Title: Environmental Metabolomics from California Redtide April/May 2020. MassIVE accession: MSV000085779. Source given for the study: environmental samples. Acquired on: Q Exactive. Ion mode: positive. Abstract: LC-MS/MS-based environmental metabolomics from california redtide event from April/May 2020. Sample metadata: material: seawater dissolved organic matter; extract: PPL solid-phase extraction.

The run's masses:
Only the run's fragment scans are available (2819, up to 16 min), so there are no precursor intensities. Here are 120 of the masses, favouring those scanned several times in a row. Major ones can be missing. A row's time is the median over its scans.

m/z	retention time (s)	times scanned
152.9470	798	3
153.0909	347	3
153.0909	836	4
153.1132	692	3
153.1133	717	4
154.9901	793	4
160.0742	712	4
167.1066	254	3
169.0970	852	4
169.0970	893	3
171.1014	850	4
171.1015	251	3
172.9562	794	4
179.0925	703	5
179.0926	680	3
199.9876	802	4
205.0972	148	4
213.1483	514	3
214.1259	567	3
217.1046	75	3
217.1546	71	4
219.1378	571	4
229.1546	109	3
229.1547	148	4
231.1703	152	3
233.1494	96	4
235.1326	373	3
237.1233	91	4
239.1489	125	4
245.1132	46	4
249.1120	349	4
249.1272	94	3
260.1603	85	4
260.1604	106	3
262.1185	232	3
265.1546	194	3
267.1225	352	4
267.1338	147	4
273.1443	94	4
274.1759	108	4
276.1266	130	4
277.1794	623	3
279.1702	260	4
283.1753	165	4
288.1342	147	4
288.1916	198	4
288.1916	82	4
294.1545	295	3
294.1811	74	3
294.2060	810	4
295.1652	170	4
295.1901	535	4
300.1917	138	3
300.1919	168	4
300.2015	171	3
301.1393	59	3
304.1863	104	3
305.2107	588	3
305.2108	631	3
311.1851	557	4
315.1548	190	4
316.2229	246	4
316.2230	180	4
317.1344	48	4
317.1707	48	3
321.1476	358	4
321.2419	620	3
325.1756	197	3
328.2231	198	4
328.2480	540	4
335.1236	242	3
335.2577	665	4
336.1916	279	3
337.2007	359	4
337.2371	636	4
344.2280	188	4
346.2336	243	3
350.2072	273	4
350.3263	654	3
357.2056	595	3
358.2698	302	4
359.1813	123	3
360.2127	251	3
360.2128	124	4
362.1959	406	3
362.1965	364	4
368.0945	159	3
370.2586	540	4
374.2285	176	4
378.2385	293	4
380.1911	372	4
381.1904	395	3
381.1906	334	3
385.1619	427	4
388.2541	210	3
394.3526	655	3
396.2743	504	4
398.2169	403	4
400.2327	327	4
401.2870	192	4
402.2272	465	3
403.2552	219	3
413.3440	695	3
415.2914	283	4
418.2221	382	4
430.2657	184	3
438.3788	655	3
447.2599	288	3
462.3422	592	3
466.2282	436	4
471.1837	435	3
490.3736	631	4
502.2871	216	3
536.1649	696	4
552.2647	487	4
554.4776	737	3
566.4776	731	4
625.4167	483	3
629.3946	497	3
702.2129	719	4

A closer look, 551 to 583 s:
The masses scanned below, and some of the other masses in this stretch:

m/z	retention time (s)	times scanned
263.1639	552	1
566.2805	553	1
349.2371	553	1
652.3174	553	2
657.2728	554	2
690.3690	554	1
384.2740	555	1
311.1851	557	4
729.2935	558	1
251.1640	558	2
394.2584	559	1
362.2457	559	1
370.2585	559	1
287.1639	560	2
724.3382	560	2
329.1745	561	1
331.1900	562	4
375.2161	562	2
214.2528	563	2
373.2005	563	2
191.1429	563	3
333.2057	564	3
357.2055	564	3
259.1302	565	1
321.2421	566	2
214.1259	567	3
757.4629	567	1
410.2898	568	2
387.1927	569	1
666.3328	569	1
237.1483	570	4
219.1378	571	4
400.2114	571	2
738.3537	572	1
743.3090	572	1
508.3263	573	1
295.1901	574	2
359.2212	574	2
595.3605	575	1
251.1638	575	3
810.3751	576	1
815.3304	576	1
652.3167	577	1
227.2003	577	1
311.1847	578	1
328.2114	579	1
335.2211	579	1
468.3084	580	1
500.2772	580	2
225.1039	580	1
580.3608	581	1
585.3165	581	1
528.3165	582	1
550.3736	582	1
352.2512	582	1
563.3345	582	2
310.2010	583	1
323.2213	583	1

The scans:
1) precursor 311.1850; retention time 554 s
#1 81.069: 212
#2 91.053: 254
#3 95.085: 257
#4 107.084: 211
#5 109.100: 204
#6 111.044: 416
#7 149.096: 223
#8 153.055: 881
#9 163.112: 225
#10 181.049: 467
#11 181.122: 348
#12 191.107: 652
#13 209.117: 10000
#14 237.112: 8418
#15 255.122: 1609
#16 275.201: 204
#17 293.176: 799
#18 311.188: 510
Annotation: Likely formula C17H26O5 ([M+H]+, ion C17H27O5+).
Peak formulas, by exact mass: 111.044: C6H7O2+; 153.055: C8H9O3+; 181.049: C9H9O4+; 191.107: C12H15O2+; 209.117: C12H17O3+; 237.112: C13H17O4+; 255.122: C13H19O5+; 311.188: C17H27O5+ precursor

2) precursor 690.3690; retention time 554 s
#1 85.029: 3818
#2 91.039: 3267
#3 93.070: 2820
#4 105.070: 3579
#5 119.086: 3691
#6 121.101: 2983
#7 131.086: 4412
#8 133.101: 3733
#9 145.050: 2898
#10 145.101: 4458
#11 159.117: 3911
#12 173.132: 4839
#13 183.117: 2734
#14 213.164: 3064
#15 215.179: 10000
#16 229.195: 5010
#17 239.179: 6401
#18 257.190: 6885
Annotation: Tentative composition C33H56NO14+.
Peak formulas, by exact mass: 85.029: C4H5O2+; 91.039: C3H7O3+; 93.070: C7H9+; 105.070: C8H9+; 119.086: C9H11+; 145.050: C6H9O4+; 159.117: C12H15+; 173.132: C13H17+; 183.117: C14H15+; 213.164: C16H21+; 215.179: C16H23+; 229.195: C17H25+; 239.179: C18H23+; 257.190: C18H25O+

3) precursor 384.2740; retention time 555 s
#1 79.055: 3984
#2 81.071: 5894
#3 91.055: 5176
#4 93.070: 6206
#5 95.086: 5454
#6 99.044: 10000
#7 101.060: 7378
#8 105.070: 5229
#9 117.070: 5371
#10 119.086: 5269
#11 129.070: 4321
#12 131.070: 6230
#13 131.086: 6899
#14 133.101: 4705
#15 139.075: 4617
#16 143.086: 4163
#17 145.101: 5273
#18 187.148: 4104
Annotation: Tentatively the lipid FA 20:4;O3 methyl ester (C21H34O5, [M+NH4]+).
Peak formulas, by exact mass: 79.055: C6H7+; 81.071: C6H9+; 91.055: C7H7+; 93.070: C7H9+; 95.086: C7H11+; 99.044: C5H7O2+; 101.060: C5H9O2+; 105.070: C8H9+; 117.070: C9H9+; 119.086: C9H11+; 129.070: C10H9+; 131.070: C6H11O3+; 139.075: C8H11O2+; 143.086: C11H11+; 187.148: C14H19+

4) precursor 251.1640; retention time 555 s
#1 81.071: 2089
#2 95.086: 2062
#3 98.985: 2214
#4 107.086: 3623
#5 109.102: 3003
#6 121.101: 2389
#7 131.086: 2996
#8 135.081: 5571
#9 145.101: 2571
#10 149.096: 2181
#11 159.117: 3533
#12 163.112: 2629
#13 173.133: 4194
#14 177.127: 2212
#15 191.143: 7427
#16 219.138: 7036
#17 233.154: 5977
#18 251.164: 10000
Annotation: Likely formula C15H22O3 ([M+H]+, ion C15H23O3+).
Peak formulas, by exact mass: 81.071: C6H9+; 95.086: C7H11+; 107.086: C8H11+; 109.102: C8H13+; 135.081: C9H11O+; 149.096: C10H13O+; 159.117: C12H15+; 163.112: C11H15O+; 173.133: C13H17+; 177.127: C12H17O+; 191.143: C13H19O+; 219.138: C14H19O2+; 233.154: C15H21O2+; 251.164: C15H23O3+ precursor

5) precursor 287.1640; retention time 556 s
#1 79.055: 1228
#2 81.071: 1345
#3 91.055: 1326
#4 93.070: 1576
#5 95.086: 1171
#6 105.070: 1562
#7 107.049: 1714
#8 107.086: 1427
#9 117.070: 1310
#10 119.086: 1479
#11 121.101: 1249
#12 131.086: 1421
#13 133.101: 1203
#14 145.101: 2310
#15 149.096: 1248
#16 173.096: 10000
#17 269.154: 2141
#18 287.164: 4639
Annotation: The ion is C18H23O3+.
Peak formulas, by exact mass: 79.055: C6H7+; 81.071: C6H9+; 91.055: C7H7+; 93.070: C7H9+; 95.086: C7H11+; 105.070: C8H9+; 107.049: C7H7O+; 107.086: C8H11+; 117.070: C9H9+; 119.086: C9H11+; 149.096: C10H13O+; 173.096: C12H13O+; 269.154: C18H21O2+; 287.164: C18H23O3+ precursor

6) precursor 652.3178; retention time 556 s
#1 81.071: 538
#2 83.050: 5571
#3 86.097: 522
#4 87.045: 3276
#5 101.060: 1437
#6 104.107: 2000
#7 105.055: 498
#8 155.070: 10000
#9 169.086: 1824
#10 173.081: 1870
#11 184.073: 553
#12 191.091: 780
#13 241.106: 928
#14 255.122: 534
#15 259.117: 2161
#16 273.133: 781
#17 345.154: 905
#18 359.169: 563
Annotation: Likely formula C29H46O15 ([M+NH4]+, ion C29H50NO15+).
Peak formulas, by exact mass: 81.071: C6H9+; 83.050: C5H7O+; 87.045: C4H7O2+; 101.060: C5H9O2+; 105.055: C4H9O3+; 155.070: C8H11O3+; 169.086: C9H13O3+; 173.081: C8H13O4+; 191.091: C8H15O5+; 241.106: C12H17O5+; 255.122: C13H19O5+; 259.117: C12H19O6+; 273.133: C13H21O6+; 345.154: C16H25O8+

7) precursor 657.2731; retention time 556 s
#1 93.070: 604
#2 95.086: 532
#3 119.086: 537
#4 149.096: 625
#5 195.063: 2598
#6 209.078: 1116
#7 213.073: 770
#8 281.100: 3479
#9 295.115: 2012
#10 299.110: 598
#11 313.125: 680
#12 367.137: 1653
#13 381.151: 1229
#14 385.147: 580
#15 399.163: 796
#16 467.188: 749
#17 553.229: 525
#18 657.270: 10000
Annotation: Comes out with scan 6, and the two masses fit one molecule, C29H46O15, as [M+NH4]+ there and [M+Na]+ here. So this ion is probably C29H46NaO15+.
Peak formulas, by exact mass: 93.070: C7H9+; 95.086: C7H11+; 119.086: C9H11+; 149.096: C10H13O+; 195.063: C8H12NaO4+; 209.078: C9H14NaO4+; 213.073: C8H14NaO5+; 281.100: C12H18NaO6+; 295.115: C13H20NaO6+; 299.110: C12H20NaO7+; 367.137: C16H24NaO8+; 381.151: C17H26NaO8+; 385.147: C16H26NaO9+; 399.163: C17H28NaO9+; 467.188: C21H32NaO10+; 553.229: C27H37O12+; 657.270: C29H46NaO15+ precursor

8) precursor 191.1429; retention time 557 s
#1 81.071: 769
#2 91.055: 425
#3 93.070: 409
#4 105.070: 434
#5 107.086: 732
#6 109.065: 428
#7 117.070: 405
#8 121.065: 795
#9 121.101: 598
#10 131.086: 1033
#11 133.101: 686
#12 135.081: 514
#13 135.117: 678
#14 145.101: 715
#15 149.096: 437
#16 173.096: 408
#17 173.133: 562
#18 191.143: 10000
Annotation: The ion is C13H19O+.
Peak formulas, by exact mass: 81.071: C6H9+; 91.055: C7H7+; 93.070: C7H9+; 105.070: C8H9+; 107.086: C8H11+; 109.065: C7H9O+; 117.070: C9H9+; 121.065: C8H9O+; 135.081: C9H11O+; 135.117: C10H15+; 149.096: C10H13O+; 173.133: C13H17+; 191.143: C13H19O+ precursor
Structure candidates, most likely first: 4-[(E)-but-2-enylidene]-3,5,5-trimethylcyclohex-2-en-1-one, CC=CC=C1C(C)=CC(=O)CC1(C)C as [M+H]+, p=0.06; 4-Oxo-.beta.-isodamascol, C=C(C)C(O)C1=C(C)C(=O)CCC1(C)C as [M+H-H2O]+, p=0.04; CC12C=CC(=O)CC1C(C)(C)C(O)CC2 as [M+H-H2O]+, p=0.03; something else, p=0.87

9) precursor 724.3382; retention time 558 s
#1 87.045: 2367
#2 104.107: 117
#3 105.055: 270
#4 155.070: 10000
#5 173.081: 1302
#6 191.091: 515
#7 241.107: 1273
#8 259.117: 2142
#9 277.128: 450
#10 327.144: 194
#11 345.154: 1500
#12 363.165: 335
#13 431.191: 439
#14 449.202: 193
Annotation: Likely formula C32H50O17 ([M+NH4]+, ion C32H54NO17+). Likely class: Carboxylic acids and derivatives.
Peak formulas, by exact mass: 87.045: C4H7O2+; 155.070: C8H11O3+; 173.081: C8H13O4+; 191.091: C8H15O5+; 241.107: C12H17O5+; 259.117: C12H19O6+; 277.128: C12H21O7+; 345.154: C16H25O8+; 431.191: C20H31O10+
Structure candidates for C32H50O17 [M+NH4]+, most likely first: CC(O)CC(=O)OC(C)CC(=O)OC(C)CC(=O)OC(C)CC(=O)OC(C)CC(=O)OC(C)CC(=O)OC(C)CC(=O)OC(C)CC(=O)O (in silico), p=0.24; something else, p=0.76

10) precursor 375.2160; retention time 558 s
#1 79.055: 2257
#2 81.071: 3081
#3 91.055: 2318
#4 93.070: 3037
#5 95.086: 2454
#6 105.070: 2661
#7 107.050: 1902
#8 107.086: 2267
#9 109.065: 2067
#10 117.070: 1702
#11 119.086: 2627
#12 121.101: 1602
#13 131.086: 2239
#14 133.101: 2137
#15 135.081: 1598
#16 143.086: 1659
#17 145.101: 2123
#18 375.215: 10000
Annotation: The ion is C22H31O5+.
Peak formulas, by exact mass: 79.055: C6H7+; 81.071: C6H9+; 91.055: C7H7+; 93.070: C7H9+; 95.086: C7H11+; 105.070: C8H9+; 107.050: C7H7O+; 107.086: C8H11+; 109.065: C7H9O+; 117.070: C9H9+; 119.086: C9H11+; 135.081: C9H11O+; 143.086: C11H11+; 375.215: C22H31O5+ precursor

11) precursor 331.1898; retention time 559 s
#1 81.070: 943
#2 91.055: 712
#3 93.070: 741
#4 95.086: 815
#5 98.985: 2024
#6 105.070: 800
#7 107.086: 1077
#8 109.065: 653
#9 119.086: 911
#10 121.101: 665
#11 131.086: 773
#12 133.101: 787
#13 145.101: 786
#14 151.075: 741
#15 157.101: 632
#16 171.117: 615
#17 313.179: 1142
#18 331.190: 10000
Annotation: The ion is C20H27O4+.
Peak formulas, by exact mass: 81.070: C6H9+; 91.055: C7H7+; 93.070: C7H9+; 95.086: C7H11+; 105.070: C8H9+; 107.086: C8H11+; 109.065: C7H9O+; 119.086: C9H11+; 151.075: C9H11O2+; 157.101: C12H13+; 171.117: C13H15+; 331.190: C20H27O4+ precursor

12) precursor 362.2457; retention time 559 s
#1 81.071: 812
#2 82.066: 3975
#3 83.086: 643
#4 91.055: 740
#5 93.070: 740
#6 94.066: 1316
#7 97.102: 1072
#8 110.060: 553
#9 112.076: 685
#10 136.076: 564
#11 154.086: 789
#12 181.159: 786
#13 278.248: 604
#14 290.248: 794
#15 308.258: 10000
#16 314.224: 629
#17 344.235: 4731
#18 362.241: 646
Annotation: Mass differences fit H2O to 344.235. Low-mass fragments fit 154.086 C8H12NO2+, 136.076 C8H10NO+, 112.076 C6H10NO+, 110.060 C6H8NO+, 97.102 C7H13+, 94.066 C6H8N+, 93.070 C7H9+, 91.055 C7H7+, 83.086 C6H11+, 82.066 C5H8N+. No confident formula. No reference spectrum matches.

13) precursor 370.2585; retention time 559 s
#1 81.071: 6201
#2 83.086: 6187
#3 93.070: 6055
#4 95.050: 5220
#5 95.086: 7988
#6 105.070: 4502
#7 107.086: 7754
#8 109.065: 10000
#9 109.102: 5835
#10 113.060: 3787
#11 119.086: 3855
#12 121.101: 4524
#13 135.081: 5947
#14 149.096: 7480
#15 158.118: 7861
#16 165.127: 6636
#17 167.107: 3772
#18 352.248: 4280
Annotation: The ion is C20H36NO5+.
Peak formulas, by exact mass: 81.071: C6H9+; 83.086: C6H11+; 93.070: C7H9+; 95.050: C6H7O+; 95.086: C7H11+; 105.070: C8H9+; 107.086: C8H11+; 109.065: C7H9O+; 109.102: C8H13+; 113.060: C6H9O2+; 119.086: C9H11+; 135.081: C9H11O+; 149.096: C10H13O+; 158.118: C8H16NO2+; 165.127: C11H17O+; 167.107: C10H15O2+; 352.248: C20H34NO4+

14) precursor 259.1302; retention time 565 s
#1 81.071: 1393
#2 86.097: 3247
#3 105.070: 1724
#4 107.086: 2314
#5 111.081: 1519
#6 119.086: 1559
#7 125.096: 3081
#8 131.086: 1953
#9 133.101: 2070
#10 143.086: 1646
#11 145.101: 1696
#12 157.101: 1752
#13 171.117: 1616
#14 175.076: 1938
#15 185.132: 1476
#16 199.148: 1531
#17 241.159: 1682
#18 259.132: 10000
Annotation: Low-mass fragments fit 125.096 C8H13O+, 119.086 C9H11+, 111.081 C7H11O+, 107.086 C8H11+, 105.070 C8H9+. No confident formula. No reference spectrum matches.

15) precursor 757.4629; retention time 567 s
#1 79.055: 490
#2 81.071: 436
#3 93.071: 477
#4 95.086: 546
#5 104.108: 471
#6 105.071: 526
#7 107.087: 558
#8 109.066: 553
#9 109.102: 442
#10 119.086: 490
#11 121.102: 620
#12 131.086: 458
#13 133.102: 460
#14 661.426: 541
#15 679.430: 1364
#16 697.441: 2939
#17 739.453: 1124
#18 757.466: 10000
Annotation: Likely formula C42H64N2O10 ([M+H]+, ion C42H65N2O10+).
Peak formulas, by exact mass: 79.055: C6H7+; 81.071: C6H9+; 93.071: C7H9+; 95.086: C7H11+; 104.108: C5H14NO+; 105.071: C8H9+; 107.087: C8H11+; 109.066: C7H9O+; 109.102: C8H13+; 119.086: C9H11+; 679.430: C40H59N2O7+; 697.441: C40H61N2O8+; 739.453: C42H63N2O9+; 757.466: C42H65N2O10+ precursor

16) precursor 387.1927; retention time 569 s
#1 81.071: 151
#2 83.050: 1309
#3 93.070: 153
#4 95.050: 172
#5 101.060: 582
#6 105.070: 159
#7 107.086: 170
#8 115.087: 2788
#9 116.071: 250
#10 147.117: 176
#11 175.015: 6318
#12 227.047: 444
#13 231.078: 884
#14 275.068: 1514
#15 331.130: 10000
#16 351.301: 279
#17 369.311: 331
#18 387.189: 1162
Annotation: Tentative composition C21H27N2O5+. This scan alone may not settle the call.

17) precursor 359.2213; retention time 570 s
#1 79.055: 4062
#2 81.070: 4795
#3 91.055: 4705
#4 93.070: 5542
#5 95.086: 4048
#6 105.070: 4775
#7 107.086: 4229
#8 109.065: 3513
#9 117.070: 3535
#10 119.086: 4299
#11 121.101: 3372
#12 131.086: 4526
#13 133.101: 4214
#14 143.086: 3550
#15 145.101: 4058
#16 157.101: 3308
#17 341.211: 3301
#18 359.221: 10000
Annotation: Likely formula C22H30O4 ([M+H]+, ion C22H31O4+).
Peak formulas, by exact mass: 79.055: C6H7+; 81.070: C6H9+; 91.055: C7H7+; 93.070: C7H9+; 95.086: C7H11+; 105.070: C8H9+; 107.086: C8H11+; 109.065: C7H9O+; 117.070: C9H9+; 119.086: C9H11+; 143.086: C11H11+; 157.101: C12H13+; 341.211: C22H29O3+; 359.221: C22H31O4+ precursor
Structure candidates for C22H30O4 [M+H]+, most likely first: Canrenoic acid, CC12CCC(=O)C=C1C=CC1C2CCC2(C)C1CCC2(O)CCC(=O)O, p=0.24; 13-epi-13-J4-NeuroP, CCC1C(=O)C=CC1C=CC(O)CC=CCC=CCC=CCCC(=O)O, p=0.04; something else, p=0.72

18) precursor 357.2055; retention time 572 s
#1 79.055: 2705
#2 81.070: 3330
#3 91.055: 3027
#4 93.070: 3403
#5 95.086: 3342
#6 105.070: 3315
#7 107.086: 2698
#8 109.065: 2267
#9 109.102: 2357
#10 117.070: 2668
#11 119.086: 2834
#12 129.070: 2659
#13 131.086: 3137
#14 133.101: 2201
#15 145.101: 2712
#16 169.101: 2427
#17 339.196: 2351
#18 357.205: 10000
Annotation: The ion is C22H29O4+.
Peak formulas, by exact mass: 79.055: C6H7+; 81.070: C6H9+; 91.055: C7H7+; 93.070: C7H9+; 95.086: C7H11+; 105.070: C8H9+; 107.086: C8H11+; 109.065: C7H9O+; 109.102: C8H13+; 117.070: C9H9+; 119.086: C9H11+; 129.070: C10H9+; 169.101: C13H13+; 339.196: C22H27O3+; 357.205: C22H29O4+ precursor

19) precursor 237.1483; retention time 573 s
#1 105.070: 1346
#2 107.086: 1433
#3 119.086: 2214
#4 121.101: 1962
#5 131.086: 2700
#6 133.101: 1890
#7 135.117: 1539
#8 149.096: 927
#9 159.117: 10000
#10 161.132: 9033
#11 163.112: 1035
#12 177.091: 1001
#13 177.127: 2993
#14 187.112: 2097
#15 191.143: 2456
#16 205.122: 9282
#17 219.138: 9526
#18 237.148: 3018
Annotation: Likely formula C14H20O3 ([M+H]+, ion C14H21O3+).
Peak formulas, by exact mass: 105.070: C8H9+; 107.086: C8H11+; 119.086: C9H11+; 135.117: C10H15+; 149.096: C10H13O+; 159.117: C12H15+; 161.132: C12H17+; 163.112: C11H15O+; 177.091: C11H13O2+; 177.127: C12H17O+; 187.112: C13H15O+; 191.143: C13H19O+; 205.122: C13H17O2+; 219.138: C14H19O2+; 237.148: C14H21O3+ precursor

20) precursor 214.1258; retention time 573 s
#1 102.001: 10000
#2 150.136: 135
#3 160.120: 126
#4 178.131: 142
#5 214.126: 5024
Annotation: Likely Octhilinone, CCCCCCCCn1sccc1=O (C11H19NOS, [M+H]+).
Peak formulas, by exact mass: 102.001: C3H4NOS+; 214.126: C11H20NOS+ precursor
Structure candidates for C11H19NOS [M+H]+, most likely first: Octhilinone, CCCCCCCCn1sccc1=O, p=0.86; 2-octoxy-1,3-thiazole, CCCCCCCCOc1nccs1, p=0.06; something else, p=0.08

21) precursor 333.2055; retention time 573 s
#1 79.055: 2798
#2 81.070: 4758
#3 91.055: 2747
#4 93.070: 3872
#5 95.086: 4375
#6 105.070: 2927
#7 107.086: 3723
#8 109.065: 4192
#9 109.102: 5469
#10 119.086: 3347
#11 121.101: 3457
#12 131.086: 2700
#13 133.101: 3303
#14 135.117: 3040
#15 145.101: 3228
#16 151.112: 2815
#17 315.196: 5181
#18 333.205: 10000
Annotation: The ion is C20H29O4+.
Peak formulas, by exact mass: 79.055: C6H7+; 81.070: C6H9+; 91.055: C7H7+; 93.070: C7H9+; 95.086: C7H11+; 105.070: C8H9+; 107.086: C8H11+; 109.065: C7H9O+; 109.102: C8H13+; 119.086: C9H11+; 135.117: C10H15+; 151.112: C10H15O+; 315.196: C20H27O3+; 333.205: C20H29O4+ precursor

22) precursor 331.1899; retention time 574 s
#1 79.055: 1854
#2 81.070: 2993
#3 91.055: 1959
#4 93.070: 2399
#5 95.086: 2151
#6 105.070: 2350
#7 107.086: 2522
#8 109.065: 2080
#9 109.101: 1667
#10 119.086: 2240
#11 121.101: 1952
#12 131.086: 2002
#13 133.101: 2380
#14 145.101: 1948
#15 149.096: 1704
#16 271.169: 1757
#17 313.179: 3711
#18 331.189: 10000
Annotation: The ion is C20H27O4+.
Peak formulas, by exact mass: 79.055: C6H7+; 81.070: C6H9+; 91.055: C7H7+; 93.070: C7H9+; 95.086: C7H11+; 105.070: C8H9+; 107.086: C8H11+; 109.065: C7H9O+; 109.101: C8H13+; 119.086: C9H11+; 149.096: C10H13O+; 271.169: C18H23O2+; 313.179: C20H25O3+; 331.189: C20H27O4+ precursor

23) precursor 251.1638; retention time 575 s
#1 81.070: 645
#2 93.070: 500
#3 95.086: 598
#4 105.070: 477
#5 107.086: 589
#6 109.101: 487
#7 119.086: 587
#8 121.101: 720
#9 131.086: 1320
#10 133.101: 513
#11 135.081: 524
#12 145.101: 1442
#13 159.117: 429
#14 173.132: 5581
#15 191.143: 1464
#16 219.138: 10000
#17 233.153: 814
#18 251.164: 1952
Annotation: Likely formula C15H22O3 ([M+H]+, ion C15H23O3+).
Peak formulas, by exact mass: 81.070: C6H9+; 93.070: C7H9+; 95.086: C7H11+; 105.070: C8H9+; 107.086: C8H11+; 109.101: C8H13+; 119.086: C9H11+; 135.081: C9H11O+; 159.117: C12H15+; 173.132: C13H17+; 191.143: C13H19O+; 219.138: C14H19O2+; 233.153: C15H21O2+; 251.164: C15H23O3+ precursor

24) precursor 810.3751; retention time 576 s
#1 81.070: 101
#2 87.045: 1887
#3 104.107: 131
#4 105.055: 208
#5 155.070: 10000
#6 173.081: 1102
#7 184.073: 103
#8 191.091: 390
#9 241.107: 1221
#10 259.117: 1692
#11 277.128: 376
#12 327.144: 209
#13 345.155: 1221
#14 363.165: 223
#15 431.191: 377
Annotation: Likely CC(O)CC(=O)OC(C)CC(=O)OC(C)CC(=O)OC(C)CC(=O)OC(C)CC(=O)OC(C)CC(=O)OC(C)CC(=O)OC(C)CC(=O)OC(C)CC(=O)O (C36H56O19, [M+NH4]+).
Peak formulas, by exact mass: 87.045: C4H7O2+; 155.070: C8H11O3+; 173.081: C8H13O4+; 241.107: C12H17O5+; 259.117: C12H19O6+; 345.155: C16H25O8+
Structure candidates for C36H56O19 [M+NH4]+, most likely first: CC(O)CC(=O)OC(C)CC(=O)OC(C)CC(=O)OC(C)CC(=O)OC(C)CC(=O)OC(C)CC(=O)OC(C)CC(=O)OC(C)CC(=O)OC(C)CC(=O)O, p=0.75; something else, p=0.25

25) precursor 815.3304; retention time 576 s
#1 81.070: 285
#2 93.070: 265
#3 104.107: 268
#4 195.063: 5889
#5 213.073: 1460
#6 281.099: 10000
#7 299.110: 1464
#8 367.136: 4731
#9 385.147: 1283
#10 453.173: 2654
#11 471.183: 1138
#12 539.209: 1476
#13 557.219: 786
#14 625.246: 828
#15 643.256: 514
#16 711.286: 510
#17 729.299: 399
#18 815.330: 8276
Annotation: Appears at about the same time as scan 24, and the two masses fit one molecule, C36H56O19, as [M+NH4]+ there and [M+Na]+ here. Likely CC(O)CC(=O)OC(C)CC(=O)OC(C)CC(=O)OC(C)CC(=O)OC(C)CC(=O)OC(C)CC(=O)OC(C)CC(=O)OC(C)CC(=O)OC(C)CC(=O)O (C36H56O19, [M+Na]+). Likely class: Carboxylic acids and derivatives.
Peak formulas, by exact mass: 195.063: C8H12NaO4+; 213.073: C8H14NaO5+; 281.099: C12H18NaO6+; 299.110: C12H20NaO7+; 367.136: C16H24NaO8+; 385.147: C16H26NaO9+; 453.173: C20H30NaO10+; 471.183: C20H32NaO11+; 539.209: C24H36NaO12+; 557.219: C24H38NaO13+; 625.246: C28H42NaO14+; 643.256: C28H44NaO15+; 815.330: C36H56NaO19+ precursor
Structure candidates for C36H56O19 [M+Na]+, most likely first: CC(O)CC(=O)OC(C)CC(=O)OC(C)CC(=O)OC(C)CC(=O)OC(C)CC(=O)OC(C)CC(=O)OC(C)CC(=O)OC(C)CC(=O)OC(C)CC(=O)O, p=0.78; something else, p=0.22

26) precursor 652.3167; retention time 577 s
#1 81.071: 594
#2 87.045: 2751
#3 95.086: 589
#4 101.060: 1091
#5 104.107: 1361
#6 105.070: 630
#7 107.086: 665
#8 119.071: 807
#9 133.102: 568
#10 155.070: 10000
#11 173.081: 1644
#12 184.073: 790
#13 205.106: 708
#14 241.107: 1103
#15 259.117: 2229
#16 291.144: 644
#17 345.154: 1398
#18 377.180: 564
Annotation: Likely formula C29H46O15 ([M+NH4]+, ion C29H50NO15+). Likely class: Carboxylic acids and derivatives.
Peak formulas, by exact mass: 81.071: C6H9+; 87.045: C4H7O2+; 95.086: C7H11+; 101.060: C5H9O2+; 105.070: C8H9+; 107.086: C8H11+; 119.071: C5H11O3+; 155.070: C8H11O3+; 173.081: C8H13O4+; 205.106: C9H17O5+; 241.107: C12H17O5+; 259.117: C12H19O6+; 291.144: C13H23O7+; 345.154: C16H25O8+; 377.180: C17H29O9+
Structure candidates for C29H46O15 [M+NH4]+, most likely first: COC(=O)CC(C)OC(=O)CC(C)OC(=O)CC(C)OC(=O)CC(C)OC(=O)CC(C)OC(=O)CC(C)OC(=O)CC(C)O (in silico), p=0.15; something else, p=0.85

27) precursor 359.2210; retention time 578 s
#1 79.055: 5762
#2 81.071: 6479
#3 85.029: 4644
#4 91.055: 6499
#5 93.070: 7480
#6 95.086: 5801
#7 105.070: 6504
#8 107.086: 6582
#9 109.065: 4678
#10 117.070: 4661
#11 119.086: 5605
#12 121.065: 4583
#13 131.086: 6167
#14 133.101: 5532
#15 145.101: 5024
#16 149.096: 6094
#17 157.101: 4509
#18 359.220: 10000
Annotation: Likely formula C22H30O4 ([M+H]+, ion C22H31O4+).
Peak formulas, by exact mass: 79.055: C6H7+; 81.071: C6H9+; 85.029: C4H5O2+; 91.055: C7H7+; 93.070: C7H9+; 95.086: C7H11+; 105.070: C8H9+; 107.086: C8H11+; 109.065: C7H9O+; 117.070: C9H9+; 119.086: C9H11+; 121.065: C8H9O+; 149.096: C10H13O+; 157.101: C12H13+; 359.220: C22H31O4+ precursor
Structure candidates for C22H30O4 [M+H]+, most likely first: Canrenoic acid, CC12CCC(=O)C=C1C=CC1C2CCC2(C)C1CCC2(O)CCC(=O)O, p=0.24; 13-epi-13-J4-NeuroP, CCC1C(=O)C=CC1C=CC(O)CC=CCC=CCC=CCCC(=O)O, p=0.04; something else, p=0.72

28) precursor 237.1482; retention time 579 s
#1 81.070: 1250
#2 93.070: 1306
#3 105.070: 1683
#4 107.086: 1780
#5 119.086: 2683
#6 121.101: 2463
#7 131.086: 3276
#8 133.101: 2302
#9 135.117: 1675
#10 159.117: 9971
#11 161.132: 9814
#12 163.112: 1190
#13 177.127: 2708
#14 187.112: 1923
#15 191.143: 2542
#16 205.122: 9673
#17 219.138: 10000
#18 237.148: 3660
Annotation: Likely formula C14H20O3 ([M+H]+, ion C14H21O3+).
Peak formulas, by exact mass: 81.070: C6H9+; 93.070: C7H9+; 105.070: C8H9+; 107.086: C8H11+; 119.086: C9H11+; 135.117: C10H15+; 159.117: C12H15+; 161.132: C12H17+; 163.112: C11H15O+; 177.127: C12H17O+; 187.112: C13H15O+; 191.143: C13H19O+; 205.122: C13H17O2+; 219.138: C14H19O2+; 237.148: C14H21O3+ precursor

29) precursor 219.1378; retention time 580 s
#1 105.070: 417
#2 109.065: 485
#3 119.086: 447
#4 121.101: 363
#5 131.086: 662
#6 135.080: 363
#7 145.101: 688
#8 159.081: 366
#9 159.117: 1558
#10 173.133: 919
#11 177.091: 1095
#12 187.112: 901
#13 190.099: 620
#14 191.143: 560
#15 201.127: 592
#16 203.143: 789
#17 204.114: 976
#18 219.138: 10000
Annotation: The ion is C14H19O2+.
Peak formulas, by exact mass: 105.070: C8H9+; 109.065: C7H9O+; 119.086: C9H11+; 135.080: C9H11O+; 159.081: C11H11O+; 159.117: C12H15+; 173.133: C13H17+; 177.091: C11H13O2+; 187.112: C13H15O+; 190.099: C12H14O2+•; 191.143: C13H19O+; 201.127: C14H17O+; 204.114: C13H16O2+•; 219.138: C14H19O2+ precursor

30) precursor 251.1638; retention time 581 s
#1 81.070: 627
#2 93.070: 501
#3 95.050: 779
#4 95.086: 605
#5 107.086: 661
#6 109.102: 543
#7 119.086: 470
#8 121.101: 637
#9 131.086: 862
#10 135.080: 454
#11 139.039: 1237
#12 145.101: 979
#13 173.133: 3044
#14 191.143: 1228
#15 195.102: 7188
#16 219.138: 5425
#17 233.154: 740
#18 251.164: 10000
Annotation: Likely formula C15H22O3 ([M+H]+, ion C15H23O3+).
Peak formulas, by exact mass: 81.070: C6H9+; 93.070: C7H9+; 95.050: C6H7O+; 95.086: C7H11+; 107.086: C8H11+; 109.102: C8H13+; 119.086: C9H11+; 135.080: C9H11O+; 139.039: C7H7O3+; 173.133: C13H17+; 191.143: C13H19O+; 195.102: C11H15O3+; 219.138: C14H19O2+; 233.154: C15H21O2+; 251.164: C15H23O3+ precursor

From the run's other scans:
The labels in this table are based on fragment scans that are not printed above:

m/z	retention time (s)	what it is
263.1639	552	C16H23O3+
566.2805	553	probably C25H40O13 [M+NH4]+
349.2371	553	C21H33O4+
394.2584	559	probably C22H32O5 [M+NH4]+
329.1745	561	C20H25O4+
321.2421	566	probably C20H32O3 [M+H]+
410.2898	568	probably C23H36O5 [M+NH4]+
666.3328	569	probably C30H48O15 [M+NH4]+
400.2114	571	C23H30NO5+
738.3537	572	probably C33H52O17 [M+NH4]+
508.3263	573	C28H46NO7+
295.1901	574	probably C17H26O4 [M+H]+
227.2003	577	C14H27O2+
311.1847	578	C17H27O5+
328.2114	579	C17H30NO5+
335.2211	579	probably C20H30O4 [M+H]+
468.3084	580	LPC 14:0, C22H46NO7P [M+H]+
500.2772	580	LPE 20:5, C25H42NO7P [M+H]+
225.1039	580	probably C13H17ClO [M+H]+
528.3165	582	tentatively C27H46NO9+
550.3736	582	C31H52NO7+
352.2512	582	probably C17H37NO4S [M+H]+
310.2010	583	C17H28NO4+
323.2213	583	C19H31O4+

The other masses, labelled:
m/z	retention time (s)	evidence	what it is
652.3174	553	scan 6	probably C29H46O15 [M+NH4]+
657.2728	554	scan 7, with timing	probably [M+Na]+ of the molecule that gives 652.3174 (C29H46O15)
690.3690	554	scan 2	tentatively C33H56NO14+
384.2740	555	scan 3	tentatively FA 20:4;O3 methyl ester, C21H34O5 [M+NH4]+
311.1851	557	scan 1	probably C17H26O5 [M+H]+
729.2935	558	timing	probably [M+Na]+ of the molecule that gives 724.3382 (C32H50O17)
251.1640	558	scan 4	probably C15H22O3 [M+H]+
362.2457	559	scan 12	no label
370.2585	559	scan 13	C20H36NO5+
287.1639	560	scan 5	C18H23O3+
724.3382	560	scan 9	probably C32H50O17 [M+NH4]+
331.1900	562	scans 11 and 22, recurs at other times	C20H27O4+ (perhaps background, or a peak's tail)
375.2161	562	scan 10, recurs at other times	C22H31O5+ (perhaps background, or a peak's tail)
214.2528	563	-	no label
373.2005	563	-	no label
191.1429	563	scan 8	C13H19O+
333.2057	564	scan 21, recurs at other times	C20H29O4+ (perhaps background, or a peak's tail)
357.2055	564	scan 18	C22H29O4+
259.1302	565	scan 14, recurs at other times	no label (perhaps background, or a peak's tail)
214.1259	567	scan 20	likely Octhilinone, C11H19NOS [M+H]+, usually a lab contaminant
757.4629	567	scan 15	probably C42H64N2O10 [M+H]+
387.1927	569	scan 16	tentatively C21H27N2O5+
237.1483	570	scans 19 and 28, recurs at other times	probably C14H20O3 [M+H]+ (perhaps background, or a peak's tail)
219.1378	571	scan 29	C14H19O2+
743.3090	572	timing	probably [M+Na]+ of the molecule that gives 738.3537 (C33H52O17)
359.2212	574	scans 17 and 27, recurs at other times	probably C22H30O4 [M+H]+ (perhaps background, or a peak's tail)
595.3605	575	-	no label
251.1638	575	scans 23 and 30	probably C15H22O3 [M+H]+
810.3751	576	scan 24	likely CC(O)CC(=O)OC(C)CC(=O)OC(C)CC(=O)OC(C)CC(=O)OC(C)CC(=O)OC(C)CC(=O)OC(C)CC(=O)OC(C)CC(=O)OC(C)CC(=O)O, C36H56O19 [M+NH4]+, usually a lab contaminant
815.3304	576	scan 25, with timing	probably [M+Na]+ of the molecule that gives 810.3751 (C36H56O19), usually a lab contaminant
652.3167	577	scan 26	probably C29H46O15 [M+NH4]+
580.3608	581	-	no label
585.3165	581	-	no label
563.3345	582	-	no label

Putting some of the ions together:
- At 553 s, 2 masses probably come from one molecule, C29H46O15: 652.3174 [M+NH4]+ and 657.2728 [M+Na]+.
- At 560 s, 2 masses probably come from one molecule, C32H50O17: 724.3382 [M+NH4]+ and 729.2935 [M+Na]+.
- At 572 s, 2 masses probably come from one molecule, C33H52O17: 738.3537 [M+NH4]+ and 743.3090 [M+Na]+.
- At 576 s, 2 masses probably come from one molecule, likely CC(O)CC(=O)OC(C)CC(=O)OC(C)CC(=O)OC(C)CC(=O)OC(C)CC(=O)OC(C)CC(=O)OC(C)CC(=O)OC(C)CC(=O)OC(C)CC(=O)O (C36H56O19), usually a lab contaminant: 810.3751 [M+NH4]+ and 815.3304 [M+Na]+.